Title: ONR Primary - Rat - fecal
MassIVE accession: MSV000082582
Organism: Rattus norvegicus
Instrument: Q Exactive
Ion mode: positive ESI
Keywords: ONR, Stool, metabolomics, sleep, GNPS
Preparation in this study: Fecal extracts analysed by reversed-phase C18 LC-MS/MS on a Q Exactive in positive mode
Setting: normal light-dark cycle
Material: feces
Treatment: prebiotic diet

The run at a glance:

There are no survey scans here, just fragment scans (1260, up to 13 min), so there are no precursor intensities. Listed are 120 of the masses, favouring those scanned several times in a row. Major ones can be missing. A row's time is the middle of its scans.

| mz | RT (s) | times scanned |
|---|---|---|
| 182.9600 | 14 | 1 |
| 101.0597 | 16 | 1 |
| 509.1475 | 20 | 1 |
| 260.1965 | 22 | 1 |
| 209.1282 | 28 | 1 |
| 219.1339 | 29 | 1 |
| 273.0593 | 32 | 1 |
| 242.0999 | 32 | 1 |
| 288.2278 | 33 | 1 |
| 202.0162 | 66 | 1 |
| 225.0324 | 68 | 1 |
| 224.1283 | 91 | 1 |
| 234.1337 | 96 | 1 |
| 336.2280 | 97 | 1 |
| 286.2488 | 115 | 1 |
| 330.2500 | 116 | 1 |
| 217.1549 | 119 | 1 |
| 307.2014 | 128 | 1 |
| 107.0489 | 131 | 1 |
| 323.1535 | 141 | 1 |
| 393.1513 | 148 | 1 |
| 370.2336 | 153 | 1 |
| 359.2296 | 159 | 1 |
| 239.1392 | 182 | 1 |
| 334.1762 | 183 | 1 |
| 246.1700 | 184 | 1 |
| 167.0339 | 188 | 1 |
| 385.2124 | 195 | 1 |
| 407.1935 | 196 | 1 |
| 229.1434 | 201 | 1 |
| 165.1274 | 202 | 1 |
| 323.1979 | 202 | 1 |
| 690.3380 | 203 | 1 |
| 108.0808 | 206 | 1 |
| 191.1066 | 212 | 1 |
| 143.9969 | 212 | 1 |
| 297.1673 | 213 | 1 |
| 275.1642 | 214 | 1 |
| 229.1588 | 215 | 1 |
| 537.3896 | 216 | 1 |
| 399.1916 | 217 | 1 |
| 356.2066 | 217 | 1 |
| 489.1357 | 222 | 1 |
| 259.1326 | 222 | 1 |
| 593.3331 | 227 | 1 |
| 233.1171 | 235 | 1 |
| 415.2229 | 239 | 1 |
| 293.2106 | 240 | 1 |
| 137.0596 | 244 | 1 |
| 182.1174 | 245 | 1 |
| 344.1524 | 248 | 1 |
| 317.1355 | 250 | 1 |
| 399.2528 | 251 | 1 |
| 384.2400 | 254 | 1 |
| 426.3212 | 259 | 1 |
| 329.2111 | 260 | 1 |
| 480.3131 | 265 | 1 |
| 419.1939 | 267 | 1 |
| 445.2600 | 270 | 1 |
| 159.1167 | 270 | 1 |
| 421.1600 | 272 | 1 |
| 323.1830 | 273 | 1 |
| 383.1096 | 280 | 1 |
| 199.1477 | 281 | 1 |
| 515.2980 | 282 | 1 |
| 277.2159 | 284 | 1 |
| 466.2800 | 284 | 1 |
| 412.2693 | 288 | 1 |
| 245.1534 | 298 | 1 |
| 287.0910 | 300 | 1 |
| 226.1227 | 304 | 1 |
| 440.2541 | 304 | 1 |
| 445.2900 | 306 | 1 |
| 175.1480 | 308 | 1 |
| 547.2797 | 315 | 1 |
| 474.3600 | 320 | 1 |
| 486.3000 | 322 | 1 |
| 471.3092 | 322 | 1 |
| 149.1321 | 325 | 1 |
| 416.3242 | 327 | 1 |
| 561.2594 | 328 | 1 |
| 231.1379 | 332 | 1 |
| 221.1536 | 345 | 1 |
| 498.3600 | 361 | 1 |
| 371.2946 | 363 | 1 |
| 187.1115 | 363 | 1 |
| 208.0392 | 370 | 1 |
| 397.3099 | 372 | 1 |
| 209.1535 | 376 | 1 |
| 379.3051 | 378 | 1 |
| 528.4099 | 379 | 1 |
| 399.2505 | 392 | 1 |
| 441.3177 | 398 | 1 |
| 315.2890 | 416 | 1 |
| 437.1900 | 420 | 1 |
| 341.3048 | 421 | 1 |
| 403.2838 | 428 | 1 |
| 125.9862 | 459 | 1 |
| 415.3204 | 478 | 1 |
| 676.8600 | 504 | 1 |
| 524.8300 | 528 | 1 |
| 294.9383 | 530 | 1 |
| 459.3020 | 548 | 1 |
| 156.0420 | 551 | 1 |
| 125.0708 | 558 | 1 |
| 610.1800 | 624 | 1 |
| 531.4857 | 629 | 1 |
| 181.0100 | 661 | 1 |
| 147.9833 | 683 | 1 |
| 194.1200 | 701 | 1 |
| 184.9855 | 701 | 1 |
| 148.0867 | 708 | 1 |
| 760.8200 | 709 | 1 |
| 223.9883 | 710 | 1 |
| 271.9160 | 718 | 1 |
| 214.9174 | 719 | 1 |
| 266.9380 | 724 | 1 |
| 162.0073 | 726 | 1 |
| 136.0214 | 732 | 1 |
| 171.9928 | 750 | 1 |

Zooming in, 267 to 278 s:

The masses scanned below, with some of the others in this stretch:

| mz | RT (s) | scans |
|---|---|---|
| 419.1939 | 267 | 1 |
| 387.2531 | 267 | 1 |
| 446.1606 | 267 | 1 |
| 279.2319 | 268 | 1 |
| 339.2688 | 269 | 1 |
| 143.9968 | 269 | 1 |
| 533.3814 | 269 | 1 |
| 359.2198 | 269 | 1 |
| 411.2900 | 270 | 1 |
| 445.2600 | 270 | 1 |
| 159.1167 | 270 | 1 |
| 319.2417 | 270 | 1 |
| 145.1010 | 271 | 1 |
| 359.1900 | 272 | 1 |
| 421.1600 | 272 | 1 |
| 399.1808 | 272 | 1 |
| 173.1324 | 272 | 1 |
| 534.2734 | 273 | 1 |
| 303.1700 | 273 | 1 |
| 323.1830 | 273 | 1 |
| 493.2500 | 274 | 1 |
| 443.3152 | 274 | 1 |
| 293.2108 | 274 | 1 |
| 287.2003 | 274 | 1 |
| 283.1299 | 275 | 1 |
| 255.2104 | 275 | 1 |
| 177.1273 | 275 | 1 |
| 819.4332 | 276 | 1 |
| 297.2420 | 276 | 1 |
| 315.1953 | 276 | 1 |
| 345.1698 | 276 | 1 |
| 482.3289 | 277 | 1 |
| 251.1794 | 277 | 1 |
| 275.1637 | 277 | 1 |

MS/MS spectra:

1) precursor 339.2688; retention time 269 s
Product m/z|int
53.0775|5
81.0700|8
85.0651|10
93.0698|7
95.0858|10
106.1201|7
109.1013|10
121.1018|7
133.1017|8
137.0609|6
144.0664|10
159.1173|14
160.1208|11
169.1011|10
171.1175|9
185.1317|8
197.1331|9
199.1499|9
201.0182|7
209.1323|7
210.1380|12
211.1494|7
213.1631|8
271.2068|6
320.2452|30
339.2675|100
The ion is C24H35O+. This scan alone may not settle the call. Estimated probability 0.96.
Peaks: 339.2675: precursor; 271.2068: C19H27O+ (loss of C5H8); 213.1631: C16H21+ (loss of C8H14O); 209.1323: C16H17+ (loss of C8H18O); 197.1331: C15H17+ (loss of C9H18O); 185.1317: C14H17+ (loss of C10H18O); 171.1175: C13H15+ (loss of C11H20O); 169.1011: C13H13+ (loss of C11H22O); 159.1173: C12H15+ (loss of C12H20O); 133.1017: C10H13+; 121.1018: C9H13+; 109.1013: C8H13+; 95.0858: C7H11+; 93.0698: C7H9+; 85.0651: C5H9O+; 81.0700: C6H9+

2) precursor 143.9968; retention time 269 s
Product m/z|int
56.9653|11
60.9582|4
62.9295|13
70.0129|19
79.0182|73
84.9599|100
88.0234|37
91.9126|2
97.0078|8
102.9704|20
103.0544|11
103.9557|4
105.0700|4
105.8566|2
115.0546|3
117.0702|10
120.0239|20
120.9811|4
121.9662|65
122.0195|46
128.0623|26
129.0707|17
Likely inorganic or metal-containing ion. This scan alone may not settle the call. Estimated probability 0.78.

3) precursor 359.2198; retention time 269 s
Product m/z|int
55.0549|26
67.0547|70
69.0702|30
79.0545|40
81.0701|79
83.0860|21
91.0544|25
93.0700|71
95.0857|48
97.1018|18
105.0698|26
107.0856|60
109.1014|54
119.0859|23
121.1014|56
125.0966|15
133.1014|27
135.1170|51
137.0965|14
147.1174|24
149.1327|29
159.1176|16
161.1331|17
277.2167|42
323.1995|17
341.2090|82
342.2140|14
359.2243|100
Mass differences fit H2O to 341.2090, 2 H2O to 323.1995. Fragments with one fitting formula: 161.1331 C12H17+, 159.1176 C12H15+, 149.1327 C11H17+, 147.1174 C11H15+, 137.0965 C9H13O+, 135.1170 C10H15+, 133.1014 C10H13+, 125.0966 C8H13O+, 121.1014 C9H13+, 119.0859 C9H11+, 109.1014 C8H13+, 107.0856 C8H11+, 105.0698 C8H9+, 97.1018 C7H13+, 95.0857 C7H11+, 93.0700 C7H9+, 91.0544 C7H7+, 83.0860 C6H11+, 81.0701 C6H9+, 79.0545 C6H7+, 69.0702 C5H9+, 67.0547 C5H7+, 55.0549 C4H7+. Commonly read as 91.0544 (benzyl or tropylium), though other structures fit. Ranked ion formulas (unconfirmed): C20H32NaO4+ 0.18; C20H30F3O2+ 0.11. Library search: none.

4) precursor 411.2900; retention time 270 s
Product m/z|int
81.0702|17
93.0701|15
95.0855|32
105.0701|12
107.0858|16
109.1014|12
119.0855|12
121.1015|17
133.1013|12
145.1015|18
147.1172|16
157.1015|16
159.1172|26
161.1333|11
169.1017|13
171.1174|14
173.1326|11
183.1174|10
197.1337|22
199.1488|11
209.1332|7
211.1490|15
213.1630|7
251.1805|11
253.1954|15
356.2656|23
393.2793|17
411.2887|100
The ion is C27H39O3+. Estimated probability 1.00.
Peaks: 411.2887: precursor; 393.2793: C27H37O2+ (loss of H2O); 253.1954: C19H25+ (loss of C8H14O3); 251.1805: C19H23+ (loss of C8H16O3); 213.1630: C16H21+ (loss of C11H18O3); 211.1490: C16H19+; 209.1332: C16H17+; 199.1488: C15H19+; 183.1174: C14H15+; 173.1326: C13H17+; 171.1174: C13H15+; 169.1017: C13H13+; 161.1333: C12H17+; 159.1172: C12H15+; 157.1015: C12H13+; 147.1172: C11H15+; 145.1015: C11H13+; 133.1013: C10H13+; 121.1015: C9H13+; 119.0855: C9H11+; 109.1014: C8H13+; 107.0858: C8H11+; 105.0701: C8H9+; 95.0855: C7H11+; 93.0701: C7H9+; 81.0702: C6H9+

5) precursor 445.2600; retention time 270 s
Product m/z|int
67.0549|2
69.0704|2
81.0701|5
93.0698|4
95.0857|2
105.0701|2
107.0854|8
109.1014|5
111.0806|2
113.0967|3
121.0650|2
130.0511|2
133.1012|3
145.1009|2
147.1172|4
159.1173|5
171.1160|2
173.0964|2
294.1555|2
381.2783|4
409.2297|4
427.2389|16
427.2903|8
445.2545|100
Fragments with one fitting formula: 159.1173 C12H15+, 147.1172 C11H15+, 145.1009 C11H13+, 133.1012 C10H13+, 121.0650 C8H9O+, 113.0967 C7H13O+, 111.0806 C7H11O+, 109.1014 C8H13+, 107.0854 C8H11+, 105.0701 C8H9+, 95.0857 C7H11+, 93.0698 C7H9+, 81.0701 C6H9+, 69.0704 C5H9+, 67.0549 C5H7+. No formula scored well. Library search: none.

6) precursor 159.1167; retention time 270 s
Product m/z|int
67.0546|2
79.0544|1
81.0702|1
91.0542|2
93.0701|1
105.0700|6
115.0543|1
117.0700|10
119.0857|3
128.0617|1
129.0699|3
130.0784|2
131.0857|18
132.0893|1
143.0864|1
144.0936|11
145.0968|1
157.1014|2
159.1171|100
The ion is C12H15+. Estimated probability 1.00.
Peaks: 159.1171: precursor; 144.0936: C11H12+•; 143.0864: C11H11+ (loss of CH4); 131.0857: C10H11+ (loss of C2H4); 129.0699: C10H9+ (loss of C2H6); 119.0857: C9H11+ (loss of C3H4); 117.0700: C9H9+ (loss of C3H6); 115.0543: C9H7+ (loss of C3H8); 105.0700: C8H9+ (loss of C4H6); 93.0701: C7H9+ (loss of C5H6); 91.0542: C7H7+ (loss of C5H8); 81.0702: C6H9+ (loss of C6H6); 79.0544: C6H7+ (loss of C6H8); 67.0546: C5H7+ (loss of C7H8)

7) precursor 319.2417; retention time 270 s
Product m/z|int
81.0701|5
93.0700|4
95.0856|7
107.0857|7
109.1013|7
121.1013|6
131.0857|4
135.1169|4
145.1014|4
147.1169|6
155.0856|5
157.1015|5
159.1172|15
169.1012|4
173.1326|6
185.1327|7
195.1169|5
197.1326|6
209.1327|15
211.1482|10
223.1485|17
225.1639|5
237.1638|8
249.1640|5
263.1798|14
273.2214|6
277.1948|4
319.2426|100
The ion is C24H31+. This scan alone may not settle the call. Estimated probability 0.90.
Peaks: 319.2426: precursor; 277.1948: C21H25+ (loss of C3H6); 263.1798: C20H23+ (loss of C4H8); 249.1640: C19H21+ (loss of C5H10); 237.1638: C18H21+ (loss of C6H10); 225.1639: C17H21+ (loss of C7H10); 223.1485: C17H19+ (loss of C7H12); 211.1482: C16H19+ (loss of C8H12); 209.1327: C16H17+ (loss of C8H14); 197.1326: C15H17+ (loss of C9H14); 195.1169: C15H15+ (loss of C9H16); 185.1327: C14H17+ (loss of C10H14); 173.1326: C13H17+ (loss of C11H14); 169.1012: C13H13+ (loss of C11H18); 159.1172: C12H15+ (loss of C12H16); 157.1015: C12H13+ (loss of C12H18); 155.0856: C12H11+ (loss of C12H20); 147.1169: C11H15+ (loss of C13H16); 145.1014: C11H13+ (loss of C13H18); 135.1169: C10H15+ (loss of C14H16); 131.0857: C10H11+ (loss of C14H20); 121.1013: C9H13+ (loss of C15H18); 109.1013: C8H13+; 107.0857: C8H11+; 95.0856: C7H11+; 93.0700: C7H9+; 81.0701: C6H9+

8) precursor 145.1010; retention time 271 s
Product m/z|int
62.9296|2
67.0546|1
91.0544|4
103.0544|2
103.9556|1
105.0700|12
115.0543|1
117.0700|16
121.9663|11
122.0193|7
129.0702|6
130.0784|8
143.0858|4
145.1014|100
The ion is C11H13+. Estimated probability 1.00.
Peaks: 145.1014: precursor; 130.0784: C10H10+•; 129.0702: C10H9+ (loss of CH4); 117.0700: C9H9+ (loss of C2H4); 115.0543: C9H7+ (loss of C2H6); 105.0700: C8H9+ (loss of C3H4); 103.0544: C8H7+ (loss of C3H6); 91.0544: C7H7+ (loss of C4H6); 67.0546: C5H7+ (loss of C6H6)

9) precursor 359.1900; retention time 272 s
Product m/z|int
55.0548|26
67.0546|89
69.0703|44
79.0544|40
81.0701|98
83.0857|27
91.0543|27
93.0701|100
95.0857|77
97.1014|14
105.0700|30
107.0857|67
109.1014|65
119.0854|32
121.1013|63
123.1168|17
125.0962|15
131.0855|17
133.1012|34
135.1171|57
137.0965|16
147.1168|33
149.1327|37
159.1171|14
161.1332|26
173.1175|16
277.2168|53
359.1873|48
Fragments with one fitting formula: 173.1175 C9H17O3+, 161.1332 C12H17+, 159.1171 C12H15+, 149.1327 C11H17+, 147.1168 C11H15+, 137.0965 C9H13O+, 135.1171 C10H15+, 133.1012 C10H13+, 131.0855 C10H11+, 125.0962 C8H13O+, 123.1168 C9H15+, 121.1013 C9H13+, 119.0854 C9H11+, 109.1014 C8H13+, 107.0857 C8H11+, 105.0700 C8H9+, 97.1014 C7H13+, 95.0857 C7H11+, 93.0701 C7H9+, 91.0543 C7H7+, 83.0857 C6H11+, 81.0701 C6H9+, 79.0544 C6H7+, 69.0703 C5H9+, 67.0546 C5H7+, 55.0548 C4H7+. Commonly read as 91.0543 (benzyl or tropylium), though other structures fit. Ranked ion formulas (unconfirmed): C19H27N4OS+ 0.19; C14H31O10+ 0.11. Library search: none.

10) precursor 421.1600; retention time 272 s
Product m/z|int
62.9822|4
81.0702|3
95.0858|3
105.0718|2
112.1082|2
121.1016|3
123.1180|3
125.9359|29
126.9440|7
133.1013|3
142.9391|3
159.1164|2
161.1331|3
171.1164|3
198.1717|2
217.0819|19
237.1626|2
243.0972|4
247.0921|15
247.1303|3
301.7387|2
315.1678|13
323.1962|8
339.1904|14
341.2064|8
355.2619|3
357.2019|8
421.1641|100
Fragments with one fitting formula: 171.1164 C13H15+, 161.1331 C12H17+, 159.1164 C12H15+, 133.1013 C10H13+, 121.1016 C9H13+, 95.0858 C7H11+, 81.0702 C6H9+. No formula scored well. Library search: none.

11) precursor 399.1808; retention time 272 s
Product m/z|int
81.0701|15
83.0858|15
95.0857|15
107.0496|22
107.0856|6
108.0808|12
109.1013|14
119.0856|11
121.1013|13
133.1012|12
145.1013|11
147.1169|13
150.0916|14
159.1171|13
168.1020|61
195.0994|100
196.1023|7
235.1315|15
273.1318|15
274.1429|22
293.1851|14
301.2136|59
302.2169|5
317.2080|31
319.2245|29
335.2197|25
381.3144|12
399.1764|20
Likely formula C18H32O6S ([M+Na]+, ion C18H32NaO6S+). Estimated probability 0.89.
Peaks: 335.2197: C18H32NaO4+ (loss of O2S); 319.2245: C18H32NaO3+ (loss of SO3); 317.2080: C18H30NaO3+ (loss of H2O3S); 301.2136: C18H30NaO2+ (loss of H2O4S); 235.1315: C12H20NaO3+ (loss of C6H12O3S); 195.0994: C9H16NaO3+; 159.1171: C12H15+; 147.1169: C11H15+; 145.1013: C11H13+; 133.1012: C10H13+; 121.1013: C9H13+; 119.0856: C9H11+; 109.1013: C8H13+; 107.0856: C8H11+; 107.0496: C7H7O+; 95.0857: C7H11+; 83.0858: C6H11+; 81.0701: C6H9+

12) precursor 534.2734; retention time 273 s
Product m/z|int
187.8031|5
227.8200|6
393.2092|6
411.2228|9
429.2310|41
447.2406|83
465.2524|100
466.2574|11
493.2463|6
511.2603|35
Ranked ion formulas (unconfirmed): C25H44NO9S+ 0.32. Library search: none.

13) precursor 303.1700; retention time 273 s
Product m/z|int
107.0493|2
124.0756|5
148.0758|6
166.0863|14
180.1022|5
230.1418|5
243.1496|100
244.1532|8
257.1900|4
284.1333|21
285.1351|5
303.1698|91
Tentatively CCC1=C(C)C(=O)NC1=Cc1[nH]c(C)c(CCC(=O)O)c1C or a related isomer (C17H22N2O3, [M+H]+). Estimated probability 0.51.
Candidates for C17H22N2O3 [M+H]+, with the chance of each: 29% CCC1=C(C)C(=O)NC1=Cc1[nH]c(C)c(CCC(=O)O)c1C; 5% CCC1=C(CC)C(=Cc2[nH]cc(CCC(=O)O)c2C)NC1=O; 4% CCC1=C(C)C(=O)NC1=Cc1cc(C)c(CCCC(=O)O)[nH]1; 62% none of these
Peaks: 303.1698: precursor; 243.1496: C15H19N2O+ (loss of C2H4O2); 180.1022: C10H14NO2+ (loss of C7H9NO); 166.0863: C9H12NO2+ (loss of C8H11NO); 148.0758: C9H10NO+ (loss of C8H13NO2); 124.0756: C7H10NO+ (loss of C10H13NO2)

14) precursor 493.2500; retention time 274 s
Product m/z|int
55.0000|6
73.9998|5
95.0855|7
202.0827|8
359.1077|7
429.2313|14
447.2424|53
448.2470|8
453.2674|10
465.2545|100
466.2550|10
Mass differences fit CO to 465.2545. Fragments with one fitting formula: 95.0855 C7H11+. No formula scored well. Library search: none.

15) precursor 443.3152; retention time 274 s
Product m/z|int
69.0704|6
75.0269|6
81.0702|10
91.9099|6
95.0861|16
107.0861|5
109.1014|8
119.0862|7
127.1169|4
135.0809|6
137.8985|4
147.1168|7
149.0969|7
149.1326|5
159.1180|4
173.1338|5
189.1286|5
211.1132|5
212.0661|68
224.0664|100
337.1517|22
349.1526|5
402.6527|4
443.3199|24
The ion is C28H43O4+. This scan alone may not settle the call. Much of the strong signal is not assigned to this ion.

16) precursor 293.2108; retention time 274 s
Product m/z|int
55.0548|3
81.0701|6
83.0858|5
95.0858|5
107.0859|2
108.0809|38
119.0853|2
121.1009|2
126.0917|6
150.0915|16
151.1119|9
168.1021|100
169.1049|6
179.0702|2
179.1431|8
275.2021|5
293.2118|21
The ion is C18H29O3+. Much of the strong signal is not assigned to this ion.

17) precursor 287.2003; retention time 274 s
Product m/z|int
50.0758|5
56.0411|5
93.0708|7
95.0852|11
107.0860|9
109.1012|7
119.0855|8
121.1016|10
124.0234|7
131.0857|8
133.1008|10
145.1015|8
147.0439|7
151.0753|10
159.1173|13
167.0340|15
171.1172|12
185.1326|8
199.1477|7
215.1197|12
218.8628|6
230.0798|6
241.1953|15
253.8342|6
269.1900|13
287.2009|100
The ion is C19H27O2+. Estimated probability 0.99.
Peaks: 287.2009: precursor; 269.1900: C19H25O+ (loss of H2O); 241.1953: C18H25+ (loss of CH2O2); 199.1477: C15H19+ (loss of C4H8O2); 185.1326: C14H17+ (loss of C5H10O2); 171.1172: C13H15+ (loss of C6H12O2); 159.1173: C12H15+ (loss of C7H12O2); 151.0753: C9H11O2+ (loss of C10H16); 147.0439: C9H7O2+ (loss of C10H20); 145.1015: C11H13+ (loss of C8H14O2); 133.1008: C10H13+ (loss of C9H14O2); 131.0857: C10H11+ (loss of C9H16O2); 121.1016: C9H13+ (loss of C10H14O2); 119.0855: C9H11+ (loss of C10H16O2); 109.1012: C8H13+ (loss of C11H14O2); 107.0860: C8H11+ (loss of C11H16O2); 95.0852: C7H11+ (loss of C12H16O2); 93.0708: C7H9+ (loss of C12H18O2)

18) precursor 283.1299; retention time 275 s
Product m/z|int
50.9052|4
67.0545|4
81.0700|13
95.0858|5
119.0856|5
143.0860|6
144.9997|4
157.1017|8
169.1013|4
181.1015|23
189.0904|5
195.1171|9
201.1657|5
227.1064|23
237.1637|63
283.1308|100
Tentative composition C16H20NaO3+. Estimated probability 0.54.
Peaks: 283.1308: precursor; 227.1064: C15H15O2+; 195.1171: C15H15+; 189.0904: C12H13O2+ (loss of C4H7NaO); 181.1015: C14H13+; 169.1013: C13H13+ (loss of C3H7NaO3); 157.1017: C12H13+ (loss of C4H7NaO3); 143.0860: C11H11+ (loss of C5H9NaO3); 119.0856: C9H11+ (loss of C7H9NaO3); 95.0858: C7H11+ (loss of C9H9NaO3); 81.0700: C6H9+; 67.0545: C5H7+

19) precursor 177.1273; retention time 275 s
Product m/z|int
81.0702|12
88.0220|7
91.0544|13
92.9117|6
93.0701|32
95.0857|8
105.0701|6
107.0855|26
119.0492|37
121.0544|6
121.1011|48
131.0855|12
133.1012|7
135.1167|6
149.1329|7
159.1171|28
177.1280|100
The ion is C12H17O+. Estimated probability 1.00.
Peaks: 177.1280: precursor; 159.1171: C12H15+ (loss of H2O); 149.1329: C11H17+ (loss of CO); 135.1167: C10H15+ (loss of C2H2O); 133.1012: C10H13+ (loss of C2H4O); 131.0855: C10H11+ (loss of C2H6O); 121.1011: C9H13+ (loss of C3H4O); 119.0492: C8H7O+ (loss of C4H10); 107.0855: C8H11+ (loss of C4H6O); 105.0701: C8H9+ (loss of C4H8O); 95.0857: C7H11+ (loss of C5H6O); 93.0701: C7H9+ (loss of C5H8O); 91.0544: C7H7+ (loss of C5H10O); 81.0702: C6H9+ (loss of C6H8O)

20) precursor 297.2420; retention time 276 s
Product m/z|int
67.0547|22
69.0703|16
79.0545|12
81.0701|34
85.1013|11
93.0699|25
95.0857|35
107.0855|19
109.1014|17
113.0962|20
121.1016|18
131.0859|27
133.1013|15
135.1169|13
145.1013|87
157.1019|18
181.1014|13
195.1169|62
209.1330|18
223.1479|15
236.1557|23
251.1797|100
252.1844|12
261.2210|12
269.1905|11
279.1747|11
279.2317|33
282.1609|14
The ion is C18H33O3+. Estimated probability 0.92.
Peaks: 279.2317: C18H31O2+ (loss of H2O); 261.2210: C18H29O+ (loss of 2 H2O); 157.1019: C12H13+; 145.1013: C11H13+; 135.1169: C10H15+ (loss of C8H18O3); 133.1013: C10H13+; 131.0859: C10H11+; 121.1016: C9H13+ (loss of C9H20O3); 113.0962: C7H13O+ (loss of C11H20O2); 109.1014: C8H13+ (loss of C10H20O3); 107.0855: C8H11+ (loss of C10H22O3); 95.0857: C7H11+; 93.0699: C7H9+; 85.1013: C6H13+; 81.0701: C6H9+; 79.0545: C6H7+; 69.0703: C5H9+; 67.0547: C5H7+

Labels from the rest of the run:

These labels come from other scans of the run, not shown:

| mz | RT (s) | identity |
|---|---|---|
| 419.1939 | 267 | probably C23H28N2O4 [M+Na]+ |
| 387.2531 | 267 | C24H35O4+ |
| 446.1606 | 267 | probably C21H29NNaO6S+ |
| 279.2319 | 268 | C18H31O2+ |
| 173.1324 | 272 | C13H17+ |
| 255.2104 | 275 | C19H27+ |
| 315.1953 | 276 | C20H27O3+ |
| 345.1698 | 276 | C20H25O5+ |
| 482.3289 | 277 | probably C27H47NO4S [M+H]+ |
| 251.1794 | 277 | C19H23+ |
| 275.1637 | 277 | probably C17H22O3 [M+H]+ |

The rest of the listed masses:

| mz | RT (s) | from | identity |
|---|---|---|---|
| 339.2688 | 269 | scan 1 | probably C24H35O+ |
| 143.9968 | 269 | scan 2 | probably an inorganic or metal-containing ion |
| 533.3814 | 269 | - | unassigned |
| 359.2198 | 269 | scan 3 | unassigned |
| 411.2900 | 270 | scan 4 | C27H39O3+ |
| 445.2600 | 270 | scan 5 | unassigned |
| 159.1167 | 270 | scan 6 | C12H15+ |
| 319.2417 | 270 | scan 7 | probably C24H31+ |
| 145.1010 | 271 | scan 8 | C11H13+ |
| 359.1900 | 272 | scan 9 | unassigned |
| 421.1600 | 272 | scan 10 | unassigned |
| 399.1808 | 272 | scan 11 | probably C18H32O6S [M+Na]+ |
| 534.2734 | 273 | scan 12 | unassigned |
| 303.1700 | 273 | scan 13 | tentatively CCC1=C(C)C(=O)NC1=Cc1[nH]c(C)c(CCC(=O)O)c1C or an isomer, C17H22N2O3 [M+H]+ |
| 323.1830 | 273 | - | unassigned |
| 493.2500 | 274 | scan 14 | unassigned |
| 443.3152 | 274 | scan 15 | probably C28H43O4+ (the spectrum may be mixed) |
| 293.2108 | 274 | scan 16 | probably C18H29O3+ (the spectrum may be mixed) |
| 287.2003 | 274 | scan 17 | C19H27O2+ |
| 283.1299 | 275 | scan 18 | tentatively C16H20NaO3+ |
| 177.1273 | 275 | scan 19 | C12H17O+ |
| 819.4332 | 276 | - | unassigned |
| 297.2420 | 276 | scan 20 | C18H33O3+ |